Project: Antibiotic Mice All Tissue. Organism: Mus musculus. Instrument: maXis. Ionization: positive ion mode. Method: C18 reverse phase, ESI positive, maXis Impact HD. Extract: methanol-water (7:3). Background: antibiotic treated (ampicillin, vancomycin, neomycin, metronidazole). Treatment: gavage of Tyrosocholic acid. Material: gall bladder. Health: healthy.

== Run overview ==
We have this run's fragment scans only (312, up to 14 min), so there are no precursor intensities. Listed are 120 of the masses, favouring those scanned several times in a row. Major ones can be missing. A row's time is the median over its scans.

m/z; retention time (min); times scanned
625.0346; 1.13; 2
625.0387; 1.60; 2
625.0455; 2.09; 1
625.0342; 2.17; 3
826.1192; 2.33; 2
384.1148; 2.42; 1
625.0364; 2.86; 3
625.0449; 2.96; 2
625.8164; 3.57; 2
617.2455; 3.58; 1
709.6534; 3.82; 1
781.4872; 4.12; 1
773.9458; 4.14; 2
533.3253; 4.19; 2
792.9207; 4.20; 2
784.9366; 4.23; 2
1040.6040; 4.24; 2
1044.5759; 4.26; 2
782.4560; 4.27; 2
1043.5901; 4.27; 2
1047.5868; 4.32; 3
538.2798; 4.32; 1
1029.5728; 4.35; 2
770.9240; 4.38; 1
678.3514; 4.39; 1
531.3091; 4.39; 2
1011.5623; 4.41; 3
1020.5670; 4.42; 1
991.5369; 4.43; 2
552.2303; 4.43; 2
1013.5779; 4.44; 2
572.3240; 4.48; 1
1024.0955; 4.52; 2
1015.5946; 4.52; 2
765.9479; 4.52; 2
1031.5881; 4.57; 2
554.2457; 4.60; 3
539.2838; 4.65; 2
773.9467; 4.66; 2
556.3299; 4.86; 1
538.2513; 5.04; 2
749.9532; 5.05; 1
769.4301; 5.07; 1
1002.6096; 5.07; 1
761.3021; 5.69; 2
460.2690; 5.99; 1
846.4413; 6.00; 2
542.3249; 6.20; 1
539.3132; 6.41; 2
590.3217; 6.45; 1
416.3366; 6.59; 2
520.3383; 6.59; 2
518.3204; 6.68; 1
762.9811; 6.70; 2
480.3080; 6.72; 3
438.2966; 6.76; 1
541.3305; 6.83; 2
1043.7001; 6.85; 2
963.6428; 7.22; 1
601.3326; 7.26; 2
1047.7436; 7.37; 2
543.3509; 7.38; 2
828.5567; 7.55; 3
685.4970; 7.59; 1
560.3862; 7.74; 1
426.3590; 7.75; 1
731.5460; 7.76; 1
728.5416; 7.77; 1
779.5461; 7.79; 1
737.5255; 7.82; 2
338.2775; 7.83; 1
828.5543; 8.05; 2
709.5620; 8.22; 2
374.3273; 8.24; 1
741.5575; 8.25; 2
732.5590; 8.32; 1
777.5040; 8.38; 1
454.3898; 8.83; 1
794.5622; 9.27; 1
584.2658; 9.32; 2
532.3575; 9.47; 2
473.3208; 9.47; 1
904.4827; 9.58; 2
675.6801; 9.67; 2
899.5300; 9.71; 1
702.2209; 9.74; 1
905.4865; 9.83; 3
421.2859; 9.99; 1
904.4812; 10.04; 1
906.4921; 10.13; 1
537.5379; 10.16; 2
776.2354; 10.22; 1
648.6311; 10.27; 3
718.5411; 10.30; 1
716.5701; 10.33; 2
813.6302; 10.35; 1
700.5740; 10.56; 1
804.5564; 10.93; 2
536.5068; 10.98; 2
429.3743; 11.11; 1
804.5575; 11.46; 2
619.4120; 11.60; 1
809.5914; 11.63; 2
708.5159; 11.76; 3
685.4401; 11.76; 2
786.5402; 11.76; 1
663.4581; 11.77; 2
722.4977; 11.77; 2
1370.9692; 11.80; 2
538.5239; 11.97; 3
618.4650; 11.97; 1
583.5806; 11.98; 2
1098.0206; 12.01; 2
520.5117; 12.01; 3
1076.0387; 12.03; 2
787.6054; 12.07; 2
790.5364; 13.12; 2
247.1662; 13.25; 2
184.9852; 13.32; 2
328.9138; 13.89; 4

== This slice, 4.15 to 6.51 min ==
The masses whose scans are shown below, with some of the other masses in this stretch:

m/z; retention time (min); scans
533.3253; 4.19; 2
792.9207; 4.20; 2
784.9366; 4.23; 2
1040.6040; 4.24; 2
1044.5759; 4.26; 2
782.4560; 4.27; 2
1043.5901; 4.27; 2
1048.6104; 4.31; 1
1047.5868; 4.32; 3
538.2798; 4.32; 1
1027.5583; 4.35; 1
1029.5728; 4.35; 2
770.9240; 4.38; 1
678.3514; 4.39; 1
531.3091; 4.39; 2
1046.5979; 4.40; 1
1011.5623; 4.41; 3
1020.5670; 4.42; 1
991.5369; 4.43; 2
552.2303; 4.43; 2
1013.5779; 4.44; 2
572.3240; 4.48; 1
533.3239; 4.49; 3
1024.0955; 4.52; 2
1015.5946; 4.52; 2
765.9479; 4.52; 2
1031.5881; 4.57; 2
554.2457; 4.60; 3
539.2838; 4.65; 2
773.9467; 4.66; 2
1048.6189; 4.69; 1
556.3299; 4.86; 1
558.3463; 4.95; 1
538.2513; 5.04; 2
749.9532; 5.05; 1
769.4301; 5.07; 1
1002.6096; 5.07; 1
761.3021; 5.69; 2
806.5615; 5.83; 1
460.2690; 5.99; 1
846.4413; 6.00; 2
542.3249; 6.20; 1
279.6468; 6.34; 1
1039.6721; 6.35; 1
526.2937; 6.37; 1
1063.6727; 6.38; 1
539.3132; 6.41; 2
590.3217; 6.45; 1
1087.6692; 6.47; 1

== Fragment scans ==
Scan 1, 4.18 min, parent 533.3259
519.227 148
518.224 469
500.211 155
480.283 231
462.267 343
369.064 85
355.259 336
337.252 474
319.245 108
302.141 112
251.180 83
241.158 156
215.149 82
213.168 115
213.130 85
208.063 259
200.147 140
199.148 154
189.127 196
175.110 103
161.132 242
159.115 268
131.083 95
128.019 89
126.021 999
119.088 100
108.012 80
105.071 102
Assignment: Ion C26H49N2O7S+, likely [M+NH4]+ of C26H45NO7S; structure open. Estimated probability 0.93.
Fragment ions:
- 480.283 = C26H42NO5S+ (2 H2O + NH3 lost)
- 462.267 = C26H40NO4S+
- 355.259 = C19H35N2O4+
- 302.141 = C14H24NO4S+
- 241.158 = C17H21O+
- 213.168 = C13H25S+
- 213.130 = C12H21OS+
- 208.063 = C7H14NO4S+
- 200.147 = C11H22NS+
- 199.148 = C15H19+
- 189.127 = C13H17O+
- 175.110 = C12H15O+
- 161.132 = C12H17+
- 159.115 = C12H15+
- 128.019 = CH6NO6+
- 126.021 = C2H8NO3S+
- 119.088 = C6H15S+
- 108.012 = C2H6NO2S+
- 105.071 = C8H9+

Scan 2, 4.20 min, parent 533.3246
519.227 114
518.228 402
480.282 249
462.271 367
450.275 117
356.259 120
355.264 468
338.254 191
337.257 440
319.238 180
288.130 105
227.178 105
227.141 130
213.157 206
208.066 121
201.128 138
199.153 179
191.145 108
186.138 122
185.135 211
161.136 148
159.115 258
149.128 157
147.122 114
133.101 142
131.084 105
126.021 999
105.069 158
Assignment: Ion C26H49N2O7S+, likely [M+NH4]+ of C26H45NO7S; structure open. Estimated probability 0.91. Class: Steroids and steroid derivatives.
Ranked candidates for C26H45NO7S [M+NH4]+:
- 27% taurohyocholic acid, CC(CCC(=O)NCCS(=O)(=O)O)C1CCC2C3C(O)C(O)C4CC(O)CCC4(C)C3CCC12C
- 5% CC(CCC(=O)NCCS(=O)(=O)O)C1CCC2C3(O)CCC4CC(O)CCC4(C)C3CC(O)C12C
- 4% CC(CCC(=O)NCCS(=O)(=O)O)C1CCC2(O)C3C(O)CC4CC(O)CCC4(C)C3CCC12C
- 64% other
Fragment ions:
- 480.282 = C26H42NO5S+ (2 H2O + NH3 lost)
- 462.271 = C26H40NO4S+
- 201.128 = C14H17O+
- 199.153 = C12H23S+
- 185.135 = C11H21S+
- 161.136 = C9H21S+
- 159.115 = C12H15+
- 149.128 = C6H17N2O2+
- 147.122 = C8H19S+
- 133.101 = C10H13+
- 131.084 = C10H11+
- 126.021 = C2H8NO3S+
- 105.069 = C8H9+

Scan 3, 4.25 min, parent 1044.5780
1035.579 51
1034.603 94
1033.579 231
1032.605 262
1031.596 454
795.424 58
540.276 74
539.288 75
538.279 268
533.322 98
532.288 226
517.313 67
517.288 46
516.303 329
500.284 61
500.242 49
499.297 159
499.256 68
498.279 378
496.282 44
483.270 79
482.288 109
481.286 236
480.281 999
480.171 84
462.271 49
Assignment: Best ion formula, uncertain: C52H90N3O14S2+. Another ion of the same compound would help confirm this. Estimated probability 0.70.

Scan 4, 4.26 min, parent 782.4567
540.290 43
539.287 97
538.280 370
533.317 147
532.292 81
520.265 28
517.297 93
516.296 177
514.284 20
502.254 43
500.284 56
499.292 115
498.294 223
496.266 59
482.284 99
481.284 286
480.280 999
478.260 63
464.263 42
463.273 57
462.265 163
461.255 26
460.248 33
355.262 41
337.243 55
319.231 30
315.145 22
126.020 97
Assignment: Best ion formula, uncertain: C41H68NO11S+. A better scan would help confirm this. Estimated probability 0.60.
Ranked candidates for C41H67NO11S [M+H]+:
- 9% CC(CCC(=O)NCCS(=O)(=O)O)C1CCC2C3C(OC4OC5OC6(C)CCC7C(C)CCC(C4C)C57OO6)CC4CC(O)CCC4(C)C3CC(O)C12C
- 9% CC(CCC(=O)NCCS(=O)(=O)O)C1CCC2C3C(O)CC4CC(OC5OC6OC7(C)CCC8C(C)CCC(C5C)C68OO7)CCC4(C)C3CC(O)C12C
- 7% CC(CCC(=O)NCCS(=O)(=O)O)C1CCC2C3C(O)C(O)C4CC(OC5OC6OC7(C)CCC8C(C)CCC(C5C)C68OO7)CCC4(C)C3CCC12C
- 75% other
Fragment ions:
- 538.280 = C28H44NO7S+
- 355.262 = C24H35O2+
- 126.020 = C5H4NO3+

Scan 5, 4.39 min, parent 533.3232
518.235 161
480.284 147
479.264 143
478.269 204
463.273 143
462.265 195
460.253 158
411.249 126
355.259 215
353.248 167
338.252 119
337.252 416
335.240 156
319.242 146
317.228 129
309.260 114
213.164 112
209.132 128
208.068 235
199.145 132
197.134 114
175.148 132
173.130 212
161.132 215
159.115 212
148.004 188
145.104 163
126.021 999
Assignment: Ion C26H49N2O7S+, likely [M+NH4]+ of C26H45NO7S; structure open. Estimated probability 0.90. Class: Steroids and steroid derivatives.
Ranked candidates for C26H45NO7S [M+NH4]+:
- 27% taurohyocholic acid, CC(CCC(=O)NCCS(=O)(=O)O)C1CCC2C3C(O)C(O)C4CC(O)CCC4(C)C3CCC12C
- 5% CC(CCC(=O)NCCS(=O)(=O)O)C1CCC2C3(O)CCC4CC(O)CCC4(C)C3CC(O)C12C
- 4% CC(CCC(=O)NCCS(=O)(=O)O)C1CCC2(O)C3C(O)CC4CC(O)CCC4(C)C3CCC12C
- 64% other
Fragment ions:
- 463.273 = C23H43O7S+ (C3H6N2 lost)
- 462.265 = C26H40NO4S+
- 317.228 = C16H33N2O2S+
- 213.164 = C16H21+
- 199.145 = C10H19N2O2+
- 175.148 = C13H19+
- 161.132 = C12H17+
- 159.115 = C12H15+
- 145.104 = C8H17S+
- 126.021 = C2H8NO3S+

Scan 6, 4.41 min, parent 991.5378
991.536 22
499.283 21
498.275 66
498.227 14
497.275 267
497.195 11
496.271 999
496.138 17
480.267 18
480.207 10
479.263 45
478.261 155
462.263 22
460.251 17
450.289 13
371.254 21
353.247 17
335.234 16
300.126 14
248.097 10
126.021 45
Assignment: Best ion formula, uncertain: C52H83N2O12S2+. Another ion of the same compound would help confirm this. Estimated probability 0.78.
Fragment ions:
- 991.536 = C52H83N2O12S2+ precursor
- 126.021 = C2H8NO3S+

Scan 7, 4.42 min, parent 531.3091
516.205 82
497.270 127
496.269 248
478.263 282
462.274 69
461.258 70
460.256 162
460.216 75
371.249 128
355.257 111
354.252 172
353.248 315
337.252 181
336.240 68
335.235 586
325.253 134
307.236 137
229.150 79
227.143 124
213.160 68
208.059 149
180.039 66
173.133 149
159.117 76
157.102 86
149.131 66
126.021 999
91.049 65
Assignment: Best ion formula, uncertain: C26H47N2O7S+. Estimated probability 0.54. Class: Steroids and steroid derivatives.
Ranked candidates for C26H43NO7S [M+NH4]+:
- 10% 7-oxo-taurodeoxycholate, CC(CCC(=O)NCCS(=O)(=O)O)C1CCC2C3C(=O)CC4CC(O)CCC4(C)C3CC(O)C12C
- 90% other
Fragment ions:
- 497.270 = C25H41N2O6S+
- 496.269 = C26H42NO6S+ (H2O + NH3 lost)
- 478.263 = C26H40NO5S+ (2 H2O + NH3 lost)
- 460.256 = C26H38NO4S+
- 371.249 = C23H35N2S+
- 355.257 = C19H35N2O4+
- 307.236 = C18H31N2O2+
- 227.143 = C16H19O+
- 213.160 = C11H21N2O2+
- 208.059 = C10H10NO4+
- 173.133 = C13H17+
- 159.117 = C12H15+
- 157.102 = C12H13+
- 149.131 = C11H17+
- 126.021 = C2H8NO3S+
- 91.049 = C2H7N2O2+

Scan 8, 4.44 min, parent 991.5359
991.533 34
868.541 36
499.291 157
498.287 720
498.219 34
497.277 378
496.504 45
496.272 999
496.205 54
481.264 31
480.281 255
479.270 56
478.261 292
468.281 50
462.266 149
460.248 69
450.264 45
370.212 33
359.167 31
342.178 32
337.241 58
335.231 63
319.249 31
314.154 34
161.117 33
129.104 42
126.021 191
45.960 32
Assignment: Best ion formula, uncertain: C52H83N2O12S2+. Another ion of the same compound would help confirm this. Estimated probability 0.77.
Fragment ions:
- 991.533 = C52H83N2O12S2+ precursor
- 335.231 = C19H31N2O3+
- 126.021 = C2H8NO3S+

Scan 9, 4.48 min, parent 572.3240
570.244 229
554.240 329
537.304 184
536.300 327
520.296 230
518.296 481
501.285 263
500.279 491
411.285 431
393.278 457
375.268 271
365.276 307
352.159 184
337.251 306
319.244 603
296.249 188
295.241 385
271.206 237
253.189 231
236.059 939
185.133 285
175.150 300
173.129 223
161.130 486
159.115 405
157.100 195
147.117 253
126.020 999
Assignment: Ion C29H50NO8S+, likely [M+H]+ of C29H49NO8S; structure open. Estimated probability 0.82. Class: Steroids and steroid derivatives.
Ranked candidates for C29H49NO8S [M+H]+:
- 13% CC(C(=O)CCC(C)C1CCC2C3C(O)C(O)C4CC(O)CCC4(C)C3CCC12C)C(=O)NCCS(=O)(=O)O (in silico)
- 87% other
Fragment ions:
- 536.300 = C29H46NO6S+ (2 H2O lost)
- 520.296 = C25H46NO8S+ (C4H4 lost)
- 518.296 = C29H44NO5S+ (3 H2O lost)
- 501.285 = C26H45O7S+ (C3H5NO lost)
- 500.279 = C29H42NO4S+
- 411.285 = C27H39O3+
- 352.159 = C18H26NO4S+
- 295.241 = C22H31+
- 271.206 = C19H27O+
- 236.059 = C8H14NO5S+
- 185.133 = C14H17+
- 159.115 = C12H15+
- 157.100 = C12H13+
- 147.117 = C11H15+

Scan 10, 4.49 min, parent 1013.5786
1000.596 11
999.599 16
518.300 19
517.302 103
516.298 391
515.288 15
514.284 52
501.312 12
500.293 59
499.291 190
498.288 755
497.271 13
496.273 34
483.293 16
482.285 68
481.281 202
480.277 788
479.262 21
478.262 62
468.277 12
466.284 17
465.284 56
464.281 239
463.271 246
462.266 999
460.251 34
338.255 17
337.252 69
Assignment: Best ion formula, uncertain: C52H89N2O13S2+. Another ion of the same compound would help confirm this. Estimated probability 0.83.

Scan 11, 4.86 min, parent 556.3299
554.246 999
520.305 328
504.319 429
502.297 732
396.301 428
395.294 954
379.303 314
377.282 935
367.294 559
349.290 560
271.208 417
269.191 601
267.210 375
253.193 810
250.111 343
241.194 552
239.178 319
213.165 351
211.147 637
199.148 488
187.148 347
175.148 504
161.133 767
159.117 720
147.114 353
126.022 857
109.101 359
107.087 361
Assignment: Ion C29H50NO7S+, likely [M+H]+ of C29H49NO7S; structure open. Estimated probability 0.79. Class: Steroids and steroid derivatives. A better scan would help confirm this.
Fragment ions:
- 520.305 = C29H46NO5S+ (2 H2O lost)
- 502.297 = C29H44NO4S+ (3 H2O lost)
- 377.282 = C27H37O+
- 267.210 = C20H27+
- 253.193 = C19H25+
- 250.111 = C10H20NO4S+
- 241.194 = C18H25+
- 239.178 = C18H23+
- 211.147 = C16H19+
- 199.148 = C15H19+
- 187.148 = C14H19+
- 175.148 = C13H19+
- 161.133 = C12H17+
- 159.117 = C12H15+
- 126.022 = C2H8NO3S+
- 109.101 = C8H13+
- 107.087 = C8H11+

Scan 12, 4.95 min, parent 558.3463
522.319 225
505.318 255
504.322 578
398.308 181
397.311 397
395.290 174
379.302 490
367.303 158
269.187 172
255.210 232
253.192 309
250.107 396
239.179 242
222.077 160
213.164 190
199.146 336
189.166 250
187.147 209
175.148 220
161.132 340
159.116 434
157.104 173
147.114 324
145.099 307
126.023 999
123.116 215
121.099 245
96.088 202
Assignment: Ion C29H52NO7S+, likely [M+H]+ of C29H51NO7S; structure open. Estimated probability 0.84. Class: Steroids and steroid derivatives.
Ranked candidates for C29H51NO7S [M+H]+:
- 8% CC(CCCC(C)C1CCC2C3C(O)CC4CC(O)CC(O)C4(C)C3CCC12C)C(=O)NCCS(=O)(=O)O
- 4% CC(CCCC(C)C1CCC2C3C(O)CC4CC(O)CCC4(C)C3CC(O)C12C)C(=O)NCCS(=O)(=O)O
- 88% other
Fragment ions:
- 522.319 = C29H48NO5S+ (2 H2O lost)
- 505.318 = C26H49O7S+ (C3H3N lost)
- 395.290 = C27H39O2+
- 255.210 = C19H27+
- 250.107 = C13H16NO4+
- 239.179 = C18H23+
- 213.164 = C16H21+
- 199.146 = C15H19+
- 187.147 = C14H19+
- 175.148 = C13H19+
- 161.132 = C12H17+
- 159.116 = C12H15+
- 157.104 = C9H17S+
- 126.023 = C2H8NO3S+
- 123.116 = C9H15+

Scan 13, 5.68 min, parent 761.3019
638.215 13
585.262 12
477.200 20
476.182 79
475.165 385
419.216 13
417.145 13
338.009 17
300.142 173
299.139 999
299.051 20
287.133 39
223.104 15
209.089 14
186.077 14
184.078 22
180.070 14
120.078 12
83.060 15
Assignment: [M+H]+ of C39H44N4O12; a weak lead is Bilirubin glucuronide, C=CC1=C(C)C(=Cc2[nH]c(Cc3[nH]c(C=C4NC(=O)C(C)=C4C=C)c(C)c3CCC(=O)O)c(CCC(=O)OC3OC(C(=O)O)C(O)C(O)C3O)c2C)NC1=O or something close to it. Estimated probability 0.52. Class: Tetrapyrroles and derivatives.
Ranked candidates for C39H44N4O12 [M+H]+:
- 23% Bilirubin glucuronide, C=CC1=C(C)C(=Cc2[nH]c(Cc3[nH]c(C=C4NC(=O)C(C)=C4C=C)c(C)c3CCC(=O)O)c(CCC(=O)OC3OC(C(=O)O)C(O)C(O)C3O)c2C)NC1=O
- 21% mono(glucosyluronic acid)bilirubin, C=CC1=C(C)C(=Cc2[nH]c(Cc3[nH]c(C=C4NC(=O)C(C)=C4C=C)c(C)c3CCC(=O)OC3OC(C(=O)O)C(O)C(O)C3O)c(CCC(=O)O)c2C)NC1=O
- 3% C=CC1=C(C)C(=Cc2[nH]c(Cc3[nH]c(C=C4NC(=O)C(C)=C4C=C)c(C)c3CCC(=O)O)c(CCC(=O)OC3C(O)C(O)OC(C(=O)O)C3O)c2C)NC1=O
- 3% C=CC1=C(C)C(=Cc2[nH]c(Cc3[nH]c(C=C4NC(=O)C(C)=C4C=C)c(C)c3CCC(=O)O)c(CCC(=O)OC3C(O)OC(C(=O)O)C(O)C3O)c2C)NC1=O
- 50% other
Fragment ions:
- 299.139 = C17H19N2O3+

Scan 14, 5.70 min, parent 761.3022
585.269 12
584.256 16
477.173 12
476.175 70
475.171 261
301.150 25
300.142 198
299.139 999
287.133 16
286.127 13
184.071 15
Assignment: [M+H]+ of C39H44N4O12; a weak lead is Bilirubin glucuronide, C=CC1=C(C)C(=Cc2[nH]c(Cc3[nH]c(C=C4NC(=O)C(C)=C4C=C)c(C)c3CCC(=O)O)c(CCC(=O)OC3OC(C(=O)O)C(O)C(O)C3O)c2C)NC1=O or something close to it. Estimated probability 0.53.
Ranked candidates for C39H44N4O12 [M+H]+:
- 23% Bilirubin glucuronide, C=CC1=C(C)C(=Cc2[nH]c(Cc3[nH]c(C=C4NC(=O)C(C)=C4C=C)c(C)c3CCC(=O)O)c(CCC(=O)OC3OC(C(=O)O)C(O)C(O)C3O)c2C)NC1=O
- 21% mono(glucosyluronic acid)bilirubin, C=CC1=C(C)C(=Cc2[nH]c(Cc3[nH]c(C=C4NC(=O)C(C)=C4C=C)c(C)c3CCC(=O)OC3OC(C(=O)O)C(O)C(O)C3O)c(CCC(=O)O)c2C)NC1=O
- 3% C=CC1=C(C)C(=Cc2[nH]c(Cc3[nH]c(C=C4NC(=O)C(C)=C4C=C)c(C)c3CCC(=O)O)c(CCC(=O)OC3C(O)C(O)OC(C(=O)O)C3O)c2C)NC1=O
- 3% C=CC1=C(C)C(=Cc2[nH]c(Cc3[nH]c(C=C4NC(=O)C(C)=C4C=C)c(C)c3CCC(=O)O)c(CCC(=O)OC3C(O)OC(C(=O)O)C(O)C3O)c2C)NC1=O
- 50% other
Fragment ions:
- 299.139 = C17H19N2O3+

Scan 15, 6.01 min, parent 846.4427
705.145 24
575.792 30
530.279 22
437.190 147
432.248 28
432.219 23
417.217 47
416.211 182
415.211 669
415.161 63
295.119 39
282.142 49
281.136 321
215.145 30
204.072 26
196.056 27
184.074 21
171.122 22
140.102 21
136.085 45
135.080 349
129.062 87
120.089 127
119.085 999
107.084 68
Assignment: Best ion formula, uncertain: C48H64NO12+. Another ion of the same compound would help confirm this. Estimated probability 0.68.
Fragment ions:
- 437.190 = C33H25O+
- 415.211 = C24H31O6+
- 415.161 = C19H27O10+
- 281.136 = C15H21O5+
- 135.080 = C9H11O+
- 119.085 = C9H11+

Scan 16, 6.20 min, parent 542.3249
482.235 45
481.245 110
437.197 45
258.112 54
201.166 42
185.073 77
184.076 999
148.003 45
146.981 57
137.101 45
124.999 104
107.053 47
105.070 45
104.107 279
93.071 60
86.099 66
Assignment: Probably LPC 20:5, C28H48NO7P, as [M+H]+. Estimated probability 0.80.
Fragment ions:
- 184.076 = C12H10NO+
- 124.999 = C2H6O4P+
- 105.070 = C8H9+
- 104.107 = C5H14NO+
- 93.071 = C7H9+

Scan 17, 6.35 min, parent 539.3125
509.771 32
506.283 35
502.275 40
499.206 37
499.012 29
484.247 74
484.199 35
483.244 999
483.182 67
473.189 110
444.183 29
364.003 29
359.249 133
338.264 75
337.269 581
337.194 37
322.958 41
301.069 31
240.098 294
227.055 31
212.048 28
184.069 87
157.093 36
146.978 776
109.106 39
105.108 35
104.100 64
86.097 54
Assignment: Best ion formula, uncertain: C24H48N2O9P+. Another ion of the same compound would help confirm this. Estimated probability 0.58.
Fragment ions:
- 483.244 = C20H40N2O9P+ (C4H8 lost)
- 240.098 = C8H19NO5P+
- 86.097 = C5H12N+

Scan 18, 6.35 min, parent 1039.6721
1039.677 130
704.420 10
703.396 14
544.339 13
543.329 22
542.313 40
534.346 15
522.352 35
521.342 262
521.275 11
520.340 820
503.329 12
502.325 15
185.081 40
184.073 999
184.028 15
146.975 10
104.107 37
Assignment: Best ion formula, uncertain: C52H101N2O14P2+.

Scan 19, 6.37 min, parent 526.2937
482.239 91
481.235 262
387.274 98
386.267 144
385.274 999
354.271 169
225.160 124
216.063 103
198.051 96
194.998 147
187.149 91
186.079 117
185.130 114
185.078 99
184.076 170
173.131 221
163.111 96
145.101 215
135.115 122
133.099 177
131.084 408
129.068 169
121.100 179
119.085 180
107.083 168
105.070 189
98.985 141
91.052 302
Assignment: Best ion formula, uncertain: C27H45NO7P+. Estimated probability 0.80. Class: Glycerophospholipids.
Fragment ions:
- 481.235 = C25H38O7P+ (C2H7N lost)
- 385.274 = C25H37O3+
- 225.160 = C10H26O3P+
- 198.051 = C5H13NO5P+
- 187.149 = C14H19+
- 184.076 = C12H10NO+
- 173.131 = C13H17+
- 163.111 = C11H15O+
- 145.101 = C11H13+
- 135.115 = C10H15+
- 133.099 = C10H13+
- 131.084 = C10H11+
- 129.068 = C10H9+
- 121.100 = C9H13+
- 119.085 = C9H11+
- 105.070 = C8H9+
- 98.985 = H4O4P+
- 91.052 = C7H7+

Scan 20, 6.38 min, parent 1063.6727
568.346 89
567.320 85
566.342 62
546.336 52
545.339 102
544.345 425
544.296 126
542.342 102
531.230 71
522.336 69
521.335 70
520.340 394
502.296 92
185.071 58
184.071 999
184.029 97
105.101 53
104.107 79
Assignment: Best ion formula, uncertain: C52H100N2NaO14P2+. What was isolated is the M+2 isotope of that ion.

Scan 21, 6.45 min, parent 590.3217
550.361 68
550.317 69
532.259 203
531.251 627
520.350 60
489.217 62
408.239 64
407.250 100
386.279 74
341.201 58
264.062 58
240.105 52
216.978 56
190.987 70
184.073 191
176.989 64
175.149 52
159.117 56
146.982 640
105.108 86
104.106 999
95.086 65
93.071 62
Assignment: Tentatively the lipid LPC 22:6 (C30H50NO7P, [M+Na]+). Estimated probability 0.59.
Fragment ions:
- 531.251 = C27H41NaO7P+ (C3H9N lost)
- 175.149 = C13H19+
- 159.117 = C12H15+
- 146.982 = C2H5NaO4P+
- 104.106 = C5H14NO+
- 95.086 = C7H11+
- 93.071 = C7H9+

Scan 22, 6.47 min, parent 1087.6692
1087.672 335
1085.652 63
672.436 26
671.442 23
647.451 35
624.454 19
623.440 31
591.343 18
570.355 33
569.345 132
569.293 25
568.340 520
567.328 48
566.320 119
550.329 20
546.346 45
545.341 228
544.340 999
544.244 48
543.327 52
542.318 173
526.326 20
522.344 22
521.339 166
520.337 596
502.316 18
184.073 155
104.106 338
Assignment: Best ion formula, uncertain: C56H101N2O14P2+. A better scan would help confirm this. Much of the strong signal is not assigned to this ion.

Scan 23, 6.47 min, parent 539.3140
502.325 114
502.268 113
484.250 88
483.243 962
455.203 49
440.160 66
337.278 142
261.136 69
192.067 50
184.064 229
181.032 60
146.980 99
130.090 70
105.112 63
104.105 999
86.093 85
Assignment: Low-mass fragments fit 105.112 C3H13N4+, 104.105 C5H14NO+.

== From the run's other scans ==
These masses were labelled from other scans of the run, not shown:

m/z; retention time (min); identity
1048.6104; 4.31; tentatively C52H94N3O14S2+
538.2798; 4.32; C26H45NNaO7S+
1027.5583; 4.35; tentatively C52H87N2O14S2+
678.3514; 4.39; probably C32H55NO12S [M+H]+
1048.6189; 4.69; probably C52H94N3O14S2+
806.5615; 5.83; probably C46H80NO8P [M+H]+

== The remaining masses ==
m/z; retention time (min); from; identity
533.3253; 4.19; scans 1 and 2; probably C26H45NO7S [M+NH4]+
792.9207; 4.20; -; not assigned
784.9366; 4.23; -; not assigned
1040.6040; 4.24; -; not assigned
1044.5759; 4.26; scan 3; tentatively C52H90N3O14S2+
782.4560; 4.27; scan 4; tentatively C41H68NO11S+
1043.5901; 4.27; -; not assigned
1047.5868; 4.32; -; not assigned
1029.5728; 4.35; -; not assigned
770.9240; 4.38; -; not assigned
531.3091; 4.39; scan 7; tentatively C26H47N2O7S+
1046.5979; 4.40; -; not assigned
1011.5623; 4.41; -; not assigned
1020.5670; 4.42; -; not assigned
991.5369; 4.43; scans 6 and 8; tentatively C52H83N2O12S2+
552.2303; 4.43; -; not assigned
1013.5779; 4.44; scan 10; tentatively C52H89N2O13S2+
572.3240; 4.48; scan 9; probably C29H49NO8S [M+H]+
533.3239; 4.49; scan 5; probably C26H45NO7S [M+NH4]+
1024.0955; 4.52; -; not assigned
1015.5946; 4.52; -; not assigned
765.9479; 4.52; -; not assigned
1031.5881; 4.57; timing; probably [2M+H]+ of the molecule that gives 533.3239 (C26H45NO7S)
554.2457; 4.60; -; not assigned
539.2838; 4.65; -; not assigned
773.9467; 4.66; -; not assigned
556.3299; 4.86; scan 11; probably C29H49NO7S [M+H]+
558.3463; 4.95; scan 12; probably C29H51NO7S [M+H]+
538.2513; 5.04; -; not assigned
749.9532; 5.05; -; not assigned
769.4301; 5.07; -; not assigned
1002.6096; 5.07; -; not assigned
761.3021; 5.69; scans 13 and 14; tentatively Bilirubin glucuronide or an isomer, C39H44N4O12 [M+H]+
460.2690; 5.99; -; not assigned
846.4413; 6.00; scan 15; tentatively C48H64NO12+
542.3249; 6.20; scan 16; likely LPC 20:5, C28H48NO7P [M+H]+
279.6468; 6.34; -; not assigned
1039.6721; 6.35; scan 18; tentatively C52H101N2O14P2+
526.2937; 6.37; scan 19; tentatively C27H45NO7P+
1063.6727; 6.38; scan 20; perhaps an isotope peak of C52H100N2NaO14P2+
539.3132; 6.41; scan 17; tentatively C24H48N2O9P+
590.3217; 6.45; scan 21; tentatively LPC 22:6, C30H50NO7P [M+Na]+
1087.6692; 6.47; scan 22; tentatively C56H101N2O14P2+ (the spectrum may be mixed)

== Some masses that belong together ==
- At 4.49 min, 2 masses probably come from one molecule, C26H45NO7S: 533.3239 [M+NH4]+ and 1031.5881 [2M+H]+.